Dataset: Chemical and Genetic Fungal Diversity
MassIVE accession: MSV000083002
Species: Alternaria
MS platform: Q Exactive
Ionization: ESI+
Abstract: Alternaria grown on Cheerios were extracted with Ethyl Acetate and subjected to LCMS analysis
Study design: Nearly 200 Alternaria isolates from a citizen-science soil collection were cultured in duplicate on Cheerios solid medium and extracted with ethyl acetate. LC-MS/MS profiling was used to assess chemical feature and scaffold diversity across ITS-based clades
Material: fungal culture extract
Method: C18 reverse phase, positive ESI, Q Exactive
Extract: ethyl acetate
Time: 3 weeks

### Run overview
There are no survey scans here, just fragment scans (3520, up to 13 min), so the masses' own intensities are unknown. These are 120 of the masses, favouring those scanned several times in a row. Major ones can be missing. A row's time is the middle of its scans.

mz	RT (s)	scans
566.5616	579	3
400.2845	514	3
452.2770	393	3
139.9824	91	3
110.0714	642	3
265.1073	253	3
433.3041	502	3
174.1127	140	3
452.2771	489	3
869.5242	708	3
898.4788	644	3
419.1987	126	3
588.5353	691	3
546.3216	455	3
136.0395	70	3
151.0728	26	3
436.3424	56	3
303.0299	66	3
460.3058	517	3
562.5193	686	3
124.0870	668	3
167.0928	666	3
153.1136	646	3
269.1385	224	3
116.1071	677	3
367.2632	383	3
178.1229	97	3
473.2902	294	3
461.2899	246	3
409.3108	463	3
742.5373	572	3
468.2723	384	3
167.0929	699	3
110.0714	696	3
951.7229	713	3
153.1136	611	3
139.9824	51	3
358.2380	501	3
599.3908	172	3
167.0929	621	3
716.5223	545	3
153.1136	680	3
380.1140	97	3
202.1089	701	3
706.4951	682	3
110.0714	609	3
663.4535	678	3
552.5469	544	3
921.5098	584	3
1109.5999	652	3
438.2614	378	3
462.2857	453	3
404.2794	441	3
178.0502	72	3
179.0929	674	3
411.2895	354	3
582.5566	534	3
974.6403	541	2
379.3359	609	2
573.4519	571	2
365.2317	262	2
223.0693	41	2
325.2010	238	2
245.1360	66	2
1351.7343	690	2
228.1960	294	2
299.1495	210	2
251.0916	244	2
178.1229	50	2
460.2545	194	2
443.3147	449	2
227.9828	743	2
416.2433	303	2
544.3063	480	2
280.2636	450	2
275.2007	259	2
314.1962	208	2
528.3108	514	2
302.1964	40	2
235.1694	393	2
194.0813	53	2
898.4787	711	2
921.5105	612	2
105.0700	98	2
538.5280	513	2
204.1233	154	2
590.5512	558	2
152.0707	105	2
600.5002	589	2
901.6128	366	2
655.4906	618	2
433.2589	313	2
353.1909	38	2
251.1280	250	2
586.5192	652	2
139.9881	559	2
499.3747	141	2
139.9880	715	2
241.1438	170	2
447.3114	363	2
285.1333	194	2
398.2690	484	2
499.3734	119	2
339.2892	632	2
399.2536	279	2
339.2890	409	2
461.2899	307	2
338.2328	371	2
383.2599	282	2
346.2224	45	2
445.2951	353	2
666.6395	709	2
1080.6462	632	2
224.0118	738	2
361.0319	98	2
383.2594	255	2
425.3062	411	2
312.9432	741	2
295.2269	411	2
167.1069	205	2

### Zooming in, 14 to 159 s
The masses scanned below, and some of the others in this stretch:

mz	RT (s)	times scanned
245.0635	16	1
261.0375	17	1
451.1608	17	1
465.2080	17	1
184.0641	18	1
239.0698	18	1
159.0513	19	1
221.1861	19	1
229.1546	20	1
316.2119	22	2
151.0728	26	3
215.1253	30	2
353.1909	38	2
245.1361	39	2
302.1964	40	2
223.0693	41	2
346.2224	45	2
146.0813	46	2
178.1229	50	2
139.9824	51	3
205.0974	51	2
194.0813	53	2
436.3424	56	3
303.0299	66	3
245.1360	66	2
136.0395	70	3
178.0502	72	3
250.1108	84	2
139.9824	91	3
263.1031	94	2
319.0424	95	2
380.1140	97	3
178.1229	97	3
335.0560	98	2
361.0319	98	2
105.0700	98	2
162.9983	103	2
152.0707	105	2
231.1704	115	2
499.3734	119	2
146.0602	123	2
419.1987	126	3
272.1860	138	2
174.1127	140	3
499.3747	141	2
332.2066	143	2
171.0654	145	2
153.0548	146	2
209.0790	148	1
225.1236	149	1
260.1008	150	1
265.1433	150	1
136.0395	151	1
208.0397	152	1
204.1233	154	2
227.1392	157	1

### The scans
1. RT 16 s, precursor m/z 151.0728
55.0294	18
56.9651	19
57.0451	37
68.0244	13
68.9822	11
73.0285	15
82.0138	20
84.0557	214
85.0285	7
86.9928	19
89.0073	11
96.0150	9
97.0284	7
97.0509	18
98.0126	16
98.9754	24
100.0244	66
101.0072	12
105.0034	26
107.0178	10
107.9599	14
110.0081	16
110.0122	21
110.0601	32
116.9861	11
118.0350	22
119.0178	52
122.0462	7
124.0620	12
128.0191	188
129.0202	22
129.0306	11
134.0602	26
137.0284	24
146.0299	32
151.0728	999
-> By mass alone: 110.0601 C6H8NO+, 97.0509 C3H5N4+, 84.0557 C3H6N3+, 73.0285 C3H5O2+, 68.0244 C2H2N3+, 57.0451 C2H5N2+.

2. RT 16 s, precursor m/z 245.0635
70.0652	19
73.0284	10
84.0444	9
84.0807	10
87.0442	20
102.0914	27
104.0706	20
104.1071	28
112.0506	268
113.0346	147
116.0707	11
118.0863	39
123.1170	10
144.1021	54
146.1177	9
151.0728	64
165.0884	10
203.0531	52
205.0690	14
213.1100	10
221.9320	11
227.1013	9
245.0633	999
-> Precursor loses C2H2O to 203.0531. By mass alone: 113.0346 C4H5N2O2+, 112.0506 C4H6N3O+, 87.0442 C4H7O2+, 70.0652 C4H8N+.

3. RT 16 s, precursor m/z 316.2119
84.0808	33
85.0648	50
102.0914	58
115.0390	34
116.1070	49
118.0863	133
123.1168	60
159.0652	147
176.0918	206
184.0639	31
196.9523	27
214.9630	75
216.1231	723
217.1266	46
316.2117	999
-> [M+H]+ of C16H29NO5; best candidate, uncertain: COC(=O)CCC(=O)OCCN1C(C)(C)CC(O)CC1(C)C.
Ranked candidates for C16H29NO5 [M+H]+:
COC(=O)CCC(=O)OCCN1C(C)(C)CC(O)CC1(C)C, p=63%
C=C(CC(=O)OC)OOCCN1C(C)(C)CC(O)CC1(C)C, p=6%
COC(=O)CCC(=O)OCCN1C(C)(C)CCC(O)C1(C)C, p=3%
something else, p=28%
Annotated peaks:
84.0808 = C5H10N+
85.0648 = C5H9O+
102.0914 = C5H12NO+
115.0390 = C5H7O3+
116.1070 = C6H14NO+
118.0863 = C5H12NO2+
123.1168 = C9H15+
159.0652 = C7H11O4+
176.0918 = C7H14NO4+
216.1231 = C10H18NO4+
316.2117 = precursor

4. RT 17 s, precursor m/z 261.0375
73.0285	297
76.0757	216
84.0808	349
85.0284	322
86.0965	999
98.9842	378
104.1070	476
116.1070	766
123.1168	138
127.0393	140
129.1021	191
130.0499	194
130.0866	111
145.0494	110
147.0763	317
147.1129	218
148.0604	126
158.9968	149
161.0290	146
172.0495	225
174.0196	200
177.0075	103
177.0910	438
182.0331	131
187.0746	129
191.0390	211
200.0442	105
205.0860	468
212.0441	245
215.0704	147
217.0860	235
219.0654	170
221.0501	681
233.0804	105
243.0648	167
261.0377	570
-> Precursor loses C6H10O5 to 98.9842. By mass alone: 130.0499 C5H8NO3+, 127.0393 C6H7O3+, 85.0284 C4H5O2+, 84.0808 C5H10N+, 76.0757 C3H10NO+, 73.0285 C3H5O2+. Commonly read as 84.0808 (lysine or pipecolate immonium), though other structures fit.

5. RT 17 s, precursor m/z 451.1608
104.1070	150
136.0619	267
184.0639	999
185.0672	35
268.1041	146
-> By mass alone: 136.0619 C5H6N5+, 104.1070 C5H14NO+. Commonly read as 136.0619 (protonated adenine), 104.1070 (choline), though other structures fit.

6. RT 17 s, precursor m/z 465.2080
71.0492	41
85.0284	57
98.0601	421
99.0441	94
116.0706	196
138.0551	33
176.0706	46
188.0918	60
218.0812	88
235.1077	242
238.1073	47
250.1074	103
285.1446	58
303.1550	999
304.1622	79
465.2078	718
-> [M+H]+ of C19H32N2O11; a weak lead is COC1=C(NC(CCC(N)=O)COC2OC(CO)C(O)C(O)C2O)CC(O)(CO)CC1=O or something close to it.
Ranked candidates for C19H32N2O11 [M+H]+:
COC1=C(NC(CCC(N)=O)COC2OC(CO)C(O)C(O)C2O)CC(O)(CO)CC1=O, p=26%
COC1=C(NC(CCC(N)=O)COC2C(CO)OC(O)C(O)C2O)CC(O)(CO)CC1=O, p=13%
something else, p=61%
Annotated peaks:
71.0492 = C4H7O+
85.0284 = C4H5O2+
98.0601 = C5H8NO+
99.0441 = C5H7O2+
116.0706 = C5H10NO2+
176.0706 = C10H10NO2+
188.0918 = C8H14NO4+
218.0812 = C12H12NO3+
235.1077 = C12H15N2O3+
238.1073 = C12H16NO4+
250.1074 = C13H16NO4+
285.1446 = C13H21N2O5+
303.1550 = C13H23N2O6+
465.2078 = precursor

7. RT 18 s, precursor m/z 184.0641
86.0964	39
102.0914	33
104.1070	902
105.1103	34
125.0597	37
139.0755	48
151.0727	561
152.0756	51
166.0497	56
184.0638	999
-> [M+H]+ of C5H13NO4S, probably choline sulfate, C[N+](C)(C)CCOS(=O)(=O)[O-]. Class: Organic sulfuric acids and derivatives. A better scan would help confirm this.
Ranked candidates for C5H13NO4S [M+H]+:
choline sulfate, C[N+](C)(C)CCOS(=O)(=O)[O-], p=78%
something else, p=22%
Annotated peaks:
86.0964 = C5H12N+ (loss of H2O4S)
104.1070 = C5H14NO+ choline
184.0638 = precursor

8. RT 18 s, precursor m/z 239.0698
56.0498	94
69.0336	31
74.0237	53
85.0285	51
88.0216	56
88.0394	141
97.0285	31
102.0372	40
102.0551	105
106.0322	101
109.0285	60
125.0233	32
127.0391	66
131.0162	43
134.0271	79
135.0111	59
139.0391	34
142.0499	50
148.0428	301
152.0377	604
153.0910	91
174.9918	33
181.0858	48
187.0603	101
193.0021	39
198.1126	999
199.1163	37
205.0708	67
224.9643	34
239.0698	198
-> The ion is C7H15N2O5S+.
Annotated peaks:
56.0498 = C3H6N+
74.0237 = C2H4NO2+
85.0285 = C4H5O2+
88.0216 = C3H6NS+
88.0394 = C3H6NO2+
102.0372 = C4H8NS+
102.0551 = C4H8NO2+
106.0322 = C3H8NOS+
109.0285 = C6H5O2+
127.0391 = C6H7O3+
131.0162 = C5H7O2S+
134.0271 = C4H8NO2S+
135.0111 = C4H7O3S+
142.0499 = C6H8NO3+
148.0428 = C5H10NO2S+ (loss of C2H5NO3)
152.0377 = C4H10NO3S+ (loss of C3H5NO2)
239.0698 = precursor

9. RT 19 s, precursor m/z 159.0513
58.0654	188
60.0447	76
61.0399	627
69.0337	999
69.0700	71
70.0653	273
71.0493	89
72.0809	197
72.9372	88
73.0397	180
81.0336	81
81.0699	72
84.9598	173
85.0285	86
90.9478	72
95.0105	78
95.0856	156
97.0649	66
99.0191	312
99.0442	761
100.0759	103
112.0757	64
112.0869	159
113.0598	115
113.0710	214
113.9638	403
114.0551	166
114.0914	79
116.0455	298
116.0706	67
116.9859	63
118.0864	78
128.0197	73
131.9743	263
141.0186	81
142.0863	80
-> C4H7N4O3+; most likely C4H6N4O3 as [M+H]+. No structure assigned.

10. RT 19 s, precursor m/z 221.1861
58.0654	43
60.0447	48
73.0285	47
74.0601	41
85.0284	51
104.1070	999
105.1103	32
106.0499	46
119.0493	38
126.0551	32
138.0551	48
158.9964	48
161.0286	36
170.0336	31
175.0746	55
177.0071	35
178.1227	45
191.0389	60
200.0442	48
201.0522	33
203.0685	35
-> Candidate ion formulas, none certain: C10H25N2O3+, score 0.20. By mass alone: 104.1070 C5H14NO+. Commonly read as 104.1070 (choline), though other structures fit.

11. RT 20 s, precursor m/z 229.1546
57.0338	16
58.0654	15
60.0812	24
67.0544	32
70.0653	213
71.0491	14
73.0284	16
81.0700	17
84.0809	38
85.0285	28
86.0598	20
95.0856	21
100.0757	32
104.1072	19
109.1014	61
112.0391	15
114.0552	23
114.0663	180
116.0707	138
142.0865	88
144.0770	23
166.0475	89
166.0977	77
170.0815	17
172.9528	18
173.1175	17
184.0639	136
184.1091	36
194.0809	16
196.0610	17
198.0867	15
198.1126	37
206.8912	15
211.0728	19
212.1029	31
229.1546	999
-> C11H21N2O3+; most likely C11H20N2O3 as [M+H]+. No structure assigned. A better scan would help confirm this.
Annotated peaks:
57.0338 = C3H5O+
58.0654 = C3H8N+
60.0812 = C3H10N+
67.0544 = C5H7+
70.0653 = C4H8N+
71.0491 = C4H7O+
73.0284 = C3H5O2+
81.0700 = C6H9+
84.0809 = C5H10N+
85.0285 = C4H5O2+
86.0598 = C4H8NO+
95.0856 = C7H11+
100.0757 = C5H10NO+
104.1072 = C5H14NO+
109.1014 = C8H13+
112.0391 = C5H6NO2+
114.0552 = C5H8NO2+
116.0707 = C5H10NO2+
142.0865 = C7H12NO2+ (loss of C4H9NO)
170.0815 = C8H12NO3+ (loss of C3H9N)
173.1175 = C9H17O3+ (loss of C2H4N2)
198.1126 = C10H16NO3+ (loss of CH5N)
229.1546 = precursor

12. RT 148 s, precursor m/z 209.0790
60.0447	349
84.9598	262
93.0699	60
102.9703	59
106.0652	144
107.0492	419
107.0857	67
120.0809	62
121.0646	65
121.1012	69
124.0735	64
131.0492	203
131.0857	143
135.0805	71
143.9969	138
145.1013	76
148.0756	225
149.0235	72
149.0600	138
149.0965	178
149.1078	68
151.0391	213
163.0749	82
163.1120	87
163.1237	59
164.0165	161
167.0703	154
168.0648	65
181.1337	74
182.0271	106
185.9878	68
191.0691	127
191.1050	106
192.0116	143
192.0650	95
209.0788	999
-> Precursor loses H2O to 191.0691. By mass alone: 135.0805 C9H11O+, 131.0857 C10H11+, 121.0646 C8H9O+, 107.0857 C8H11+, 107.0492 C7H7O+, 106.0652 C7H8N+, 93.0699 C7H9+, 60.0447 C2H6NO+.

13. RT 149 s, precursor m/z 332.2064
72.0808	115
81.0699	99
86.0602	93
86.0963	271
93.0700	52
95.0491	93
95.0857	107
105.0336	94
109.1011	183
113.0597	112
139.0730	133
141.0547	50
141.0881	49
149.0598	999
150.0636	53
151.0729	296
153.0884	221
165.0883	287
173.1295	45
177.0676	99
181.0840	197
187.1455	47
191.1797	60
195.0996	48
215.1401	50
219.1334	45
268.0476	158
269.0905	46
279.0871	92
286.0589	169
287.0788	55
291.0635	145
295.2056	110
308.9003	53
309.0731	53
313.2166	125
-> Ion formula probably C16H30NO6+. A better scan would help confirm this.

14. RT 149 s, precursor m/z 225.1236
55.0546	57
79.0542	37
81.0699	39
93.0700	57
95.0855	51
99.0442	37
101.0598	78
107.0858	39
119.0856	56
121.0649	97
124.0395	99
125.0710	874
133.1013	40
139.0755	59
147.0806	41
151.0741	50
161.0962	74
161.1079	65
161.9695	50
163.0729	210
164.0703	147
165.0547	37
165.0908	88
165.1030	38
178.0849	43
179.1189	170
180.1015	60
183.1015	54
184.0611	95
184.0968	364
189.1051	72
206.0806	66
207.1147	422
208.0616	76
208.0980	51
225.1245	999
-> Ion formula probably C11H17N2O3+.
Annotated peaks:
55.0546 = C4H7+
79.0542 = C6H7+
81.0699 = C6H9+
93.0700 = C7H9+
95.0855 = C7H11+
99.0442 = C5H7O2+
101.0598 = C5H9O2+
107.0858 = C8H11+
119.0856 = C9H11+
121.0649 = C8H9O+
124.0395 = C6H6NO2+
125.0710 = C6H9N2O+
133.1013 = C10H13+ (loss of CH4N2O3)
139.0755 = C8H11O2+ (loss of C3H6N2O)
147.0806 = C10H11O+ (loss of CH6N2O2)
161.1079 = C10H13N2+ (loss of CH2O2 + H2O)
164.0703 = C9H10NO2+ (loss of C2H7NO)
165.0547 = C9H9O3+ (loss of C2H8N2)
165.0908 = C10H13O2+ (loss of CH4N2O)
165.1030 = C9H13N2O+ (loss of C2H4O2)
179.1189 = C10H15N2O+ (loss of CH2O2)
180.1015 = C10H14NO2+ (loss of CH3NO)
183.1015 = C10H15O3+ (loss of CH2N2)
184.0968 = C9H14NO3+ (loss of C2H3N)
225.1245 = precursor

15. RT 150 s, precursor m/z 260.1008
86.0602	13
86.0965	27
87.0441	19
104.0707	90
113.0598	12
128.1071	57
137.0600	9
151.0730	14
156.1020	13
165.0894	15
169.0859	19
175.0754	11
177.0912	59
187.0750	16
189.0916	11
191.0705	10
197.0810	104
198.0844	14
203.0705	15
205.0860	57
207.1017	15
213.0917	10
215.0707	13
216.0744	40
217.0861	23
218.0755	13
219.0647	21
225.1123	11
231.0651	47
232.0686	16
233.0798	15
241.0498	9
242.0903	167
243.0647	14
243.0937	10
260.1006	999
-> Candidate ion formulas, none certain: C6H19N3O6P+, score 0.15; C11H15N3NaO3+, score 0.13. Precursor loses H2O to 242.0903. By mass alone: 156.1020 C8H14NO2+, 137.0600 C8H9O2+, 128.1071 C7H14NO+, 113.0598 C6H9O2+, 104.0707 C4H10NO2+, 87.0441 C4H7O2+, 86.0965 C5H12N+, 86.0602 C4H8NO+. Commonly read as 86.0965 (leucine or isoleucine immonium), though other structures fit.

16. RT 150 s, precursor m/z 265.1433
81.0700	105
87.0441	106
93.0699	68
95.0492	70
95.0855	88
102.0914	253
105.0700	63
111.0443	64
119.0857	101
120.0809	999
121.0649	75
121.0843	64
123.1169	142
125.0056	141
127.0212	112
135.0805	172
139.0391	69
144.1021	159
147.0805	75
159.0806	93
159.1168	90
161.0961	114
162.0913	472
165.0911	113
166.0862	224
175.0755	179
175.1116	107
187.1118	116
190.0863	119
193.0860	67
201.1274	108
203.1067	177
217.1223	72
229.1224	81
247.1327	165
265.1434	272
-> Precursor loses H2O to 247.1327, CH2O2 + H2O to 201.1274, C6H10O4 to 119.0857. By mass alone: 159.1168 C12H15+, 144.1021 C7H14NO2+, 139.0391 C7H7O3+, 135.0805 C9H11O+, 123.1169 C9H15+, 121.0649 C8H9O+, 120.0809 C8H10N+, 119.0857 C9H11+, 111.0443 C6H7O2+, 105.0700 C8H9+, 102.0914 C5H12NO+, 95.0855 C7H11+, 95.0492 C6H7O+, 93.0699 C7H9+, 87.0441 C4H7O2+, 81.0700 C6H9+. Commonly read as 120.0809 (phenylalanine immonium), though other structures fit.

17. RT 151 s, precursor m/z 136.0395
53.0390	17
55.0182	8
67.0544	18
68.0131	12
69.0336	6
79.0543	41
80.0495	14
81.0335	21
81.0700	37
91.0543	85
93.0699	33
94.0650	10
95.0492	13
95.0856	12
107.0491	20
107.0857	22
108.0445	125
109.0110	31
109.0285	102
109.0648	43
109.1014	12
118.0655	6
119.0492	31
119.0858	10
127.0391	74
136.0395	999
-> The ion is C7H6NO2+.

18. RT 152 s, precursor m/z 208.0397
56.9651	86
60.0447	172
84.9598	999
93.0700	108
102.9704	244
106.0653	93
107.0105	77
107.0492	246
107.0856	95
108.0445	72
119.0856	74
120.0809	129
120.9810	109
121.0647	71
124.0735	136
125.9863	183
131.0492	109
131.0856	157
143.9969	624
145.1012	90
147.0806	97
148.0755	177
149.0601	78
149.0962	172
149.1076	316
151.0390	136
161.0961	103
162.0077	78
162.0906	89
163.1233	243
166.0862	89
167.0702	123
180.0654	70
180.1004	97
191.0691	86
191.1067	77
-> Likely calcium adduct ion: CaC7H10N3O2+. A better scan would help confirm this.

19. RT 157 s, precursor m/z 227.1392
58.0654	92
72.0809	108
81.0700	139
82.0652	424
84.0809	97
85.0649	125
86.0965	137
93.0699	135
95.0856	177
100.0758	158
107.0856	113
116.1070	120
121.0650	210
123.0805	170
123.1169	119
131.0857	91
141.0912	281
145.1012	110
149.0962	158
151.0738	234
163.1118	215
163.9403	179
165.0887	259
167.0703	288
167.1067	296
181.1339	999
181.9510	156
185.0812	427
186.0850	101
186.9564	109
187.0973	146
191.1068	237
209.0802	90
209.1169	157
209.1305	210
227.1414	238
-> The ion is C11H19N2O3+.
Annotated peaks:
58.0654 = C3H8N+
72.0809 = C4H10N+
81.0700 = C6H9+
82.0652 = C5H8N+
84.0809 = C5H10N+
85.0649 = C5H9O+
86.0965 = C5H12N+
93.0699 = C7H9+
95.0856 = C7H11+
100.0758 = C5H10NO+
107.0856 = C8H11+
116.1070 = C6H14NO+
121.0650 = C8H9O+
123.0805 = C8H11O+
123.1169 = C9H15+
131.0857 = C10H11+
141.0912 = C8H13O2+ (loss of C3H6N2O)
149.0962 = C10H13O+ (loss of CH6N2O2)
167.0703 = C9H11O3+ (loss of C2H8N2)
167.1067 = C10H15O2+ (loss of CH4N2O)
181.1339 = C10H17N2O+ (loss of CH2O2)
227.1414 = precursor

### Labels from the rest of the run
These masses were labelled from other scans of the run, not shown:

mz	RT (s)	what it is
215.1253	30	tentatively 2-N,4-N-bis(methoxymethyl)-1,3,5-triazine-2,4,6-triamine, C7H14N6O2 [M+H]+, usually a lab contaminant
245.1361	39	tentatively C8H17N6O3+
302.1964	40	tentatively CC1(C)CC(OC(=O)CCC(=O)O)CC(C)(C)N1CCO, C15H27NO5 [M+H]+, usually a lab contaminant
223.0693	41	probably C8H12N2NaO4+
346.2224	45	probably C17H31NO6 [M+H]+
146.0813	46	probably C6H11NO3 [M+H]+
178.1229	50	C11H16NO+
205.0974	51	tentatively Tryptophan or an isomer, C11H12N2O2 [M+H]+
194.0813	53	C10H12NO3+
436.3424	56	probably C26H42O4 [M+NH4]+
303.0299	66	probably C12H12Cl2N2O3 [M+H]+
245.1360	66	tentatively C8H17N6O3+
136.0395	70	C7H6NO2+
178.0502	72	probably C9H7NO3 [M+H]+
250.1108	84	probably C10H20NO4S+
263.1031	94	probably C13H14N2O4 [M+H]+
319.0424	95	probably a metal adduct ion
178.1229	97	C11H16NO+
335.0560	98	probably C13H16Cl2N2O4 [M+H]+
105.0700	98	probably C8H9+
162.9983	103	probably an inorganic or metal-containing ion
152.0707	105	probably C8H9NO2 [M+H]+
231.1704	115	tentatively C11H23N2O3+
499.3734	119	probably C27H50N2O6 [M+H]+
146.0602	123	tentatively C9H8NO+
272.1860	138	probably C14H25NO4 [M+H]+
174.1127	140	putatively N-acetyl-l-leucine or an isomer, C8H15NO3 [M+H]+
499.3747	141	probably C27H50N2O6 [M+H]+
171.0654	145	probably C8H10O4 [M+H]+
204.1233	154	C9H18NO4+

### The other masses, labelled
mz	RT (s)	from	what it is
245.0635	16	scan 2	unknown
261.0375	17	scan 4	unknown
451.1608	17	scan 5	unknown
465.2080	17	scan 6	tentatively COC1=C(NC(CCC(N)=O)COC2OC(CO)C(O)C(O)C2O)CC(O)(CO)CC1=O or an isomer, C19H32N2O11 [M+H]+
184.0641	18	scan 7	likely choline sulfate, C5H13NO4S [M+H]+
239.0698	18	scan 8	C7H15N2O5S+
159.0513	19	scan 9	probably C4H6N4O3 [M+H]+
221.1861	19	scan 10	unknown
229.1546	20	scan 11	probably C11H20N2O3 [M+H]+
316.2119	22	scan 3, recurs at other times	tentatively COC(=O)CCC(=O)OCCN1C(C)(C)CC(O)CC1(C)C, C16H29NO5 [M+H]+, usually a lab contaminant (perhaps background, or a peak's tail)
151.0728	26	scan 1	unknown
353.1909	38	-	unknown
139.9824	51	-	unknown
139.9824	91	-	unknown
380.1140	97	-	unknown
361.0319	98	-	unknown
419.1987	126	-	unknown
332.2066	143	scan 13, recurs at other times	tentatively C16H30NO6+ (perhaps background, or a peak's tail)
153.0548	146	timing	probably [M+H-H2O]+ of the molecule that gives 171.0654 (C8H10O4)
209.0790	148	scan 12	unknown
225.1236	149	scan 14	tentatively C11H17N2O3+
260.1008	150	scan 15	unknown
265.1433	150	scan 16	unknown
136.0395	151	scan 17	probably C7H6NO2+
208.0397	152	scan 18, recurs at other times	probably a calcium adduct ion (perhaps background, or a peak's tail)
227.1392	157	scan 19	C11H19N2O3+

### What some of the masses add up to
- At 145 s, 2 masses probably come from one molecule, C8H10O4: 171.0654 [M+H]+ and 153.0548 [M+H-H2O]+.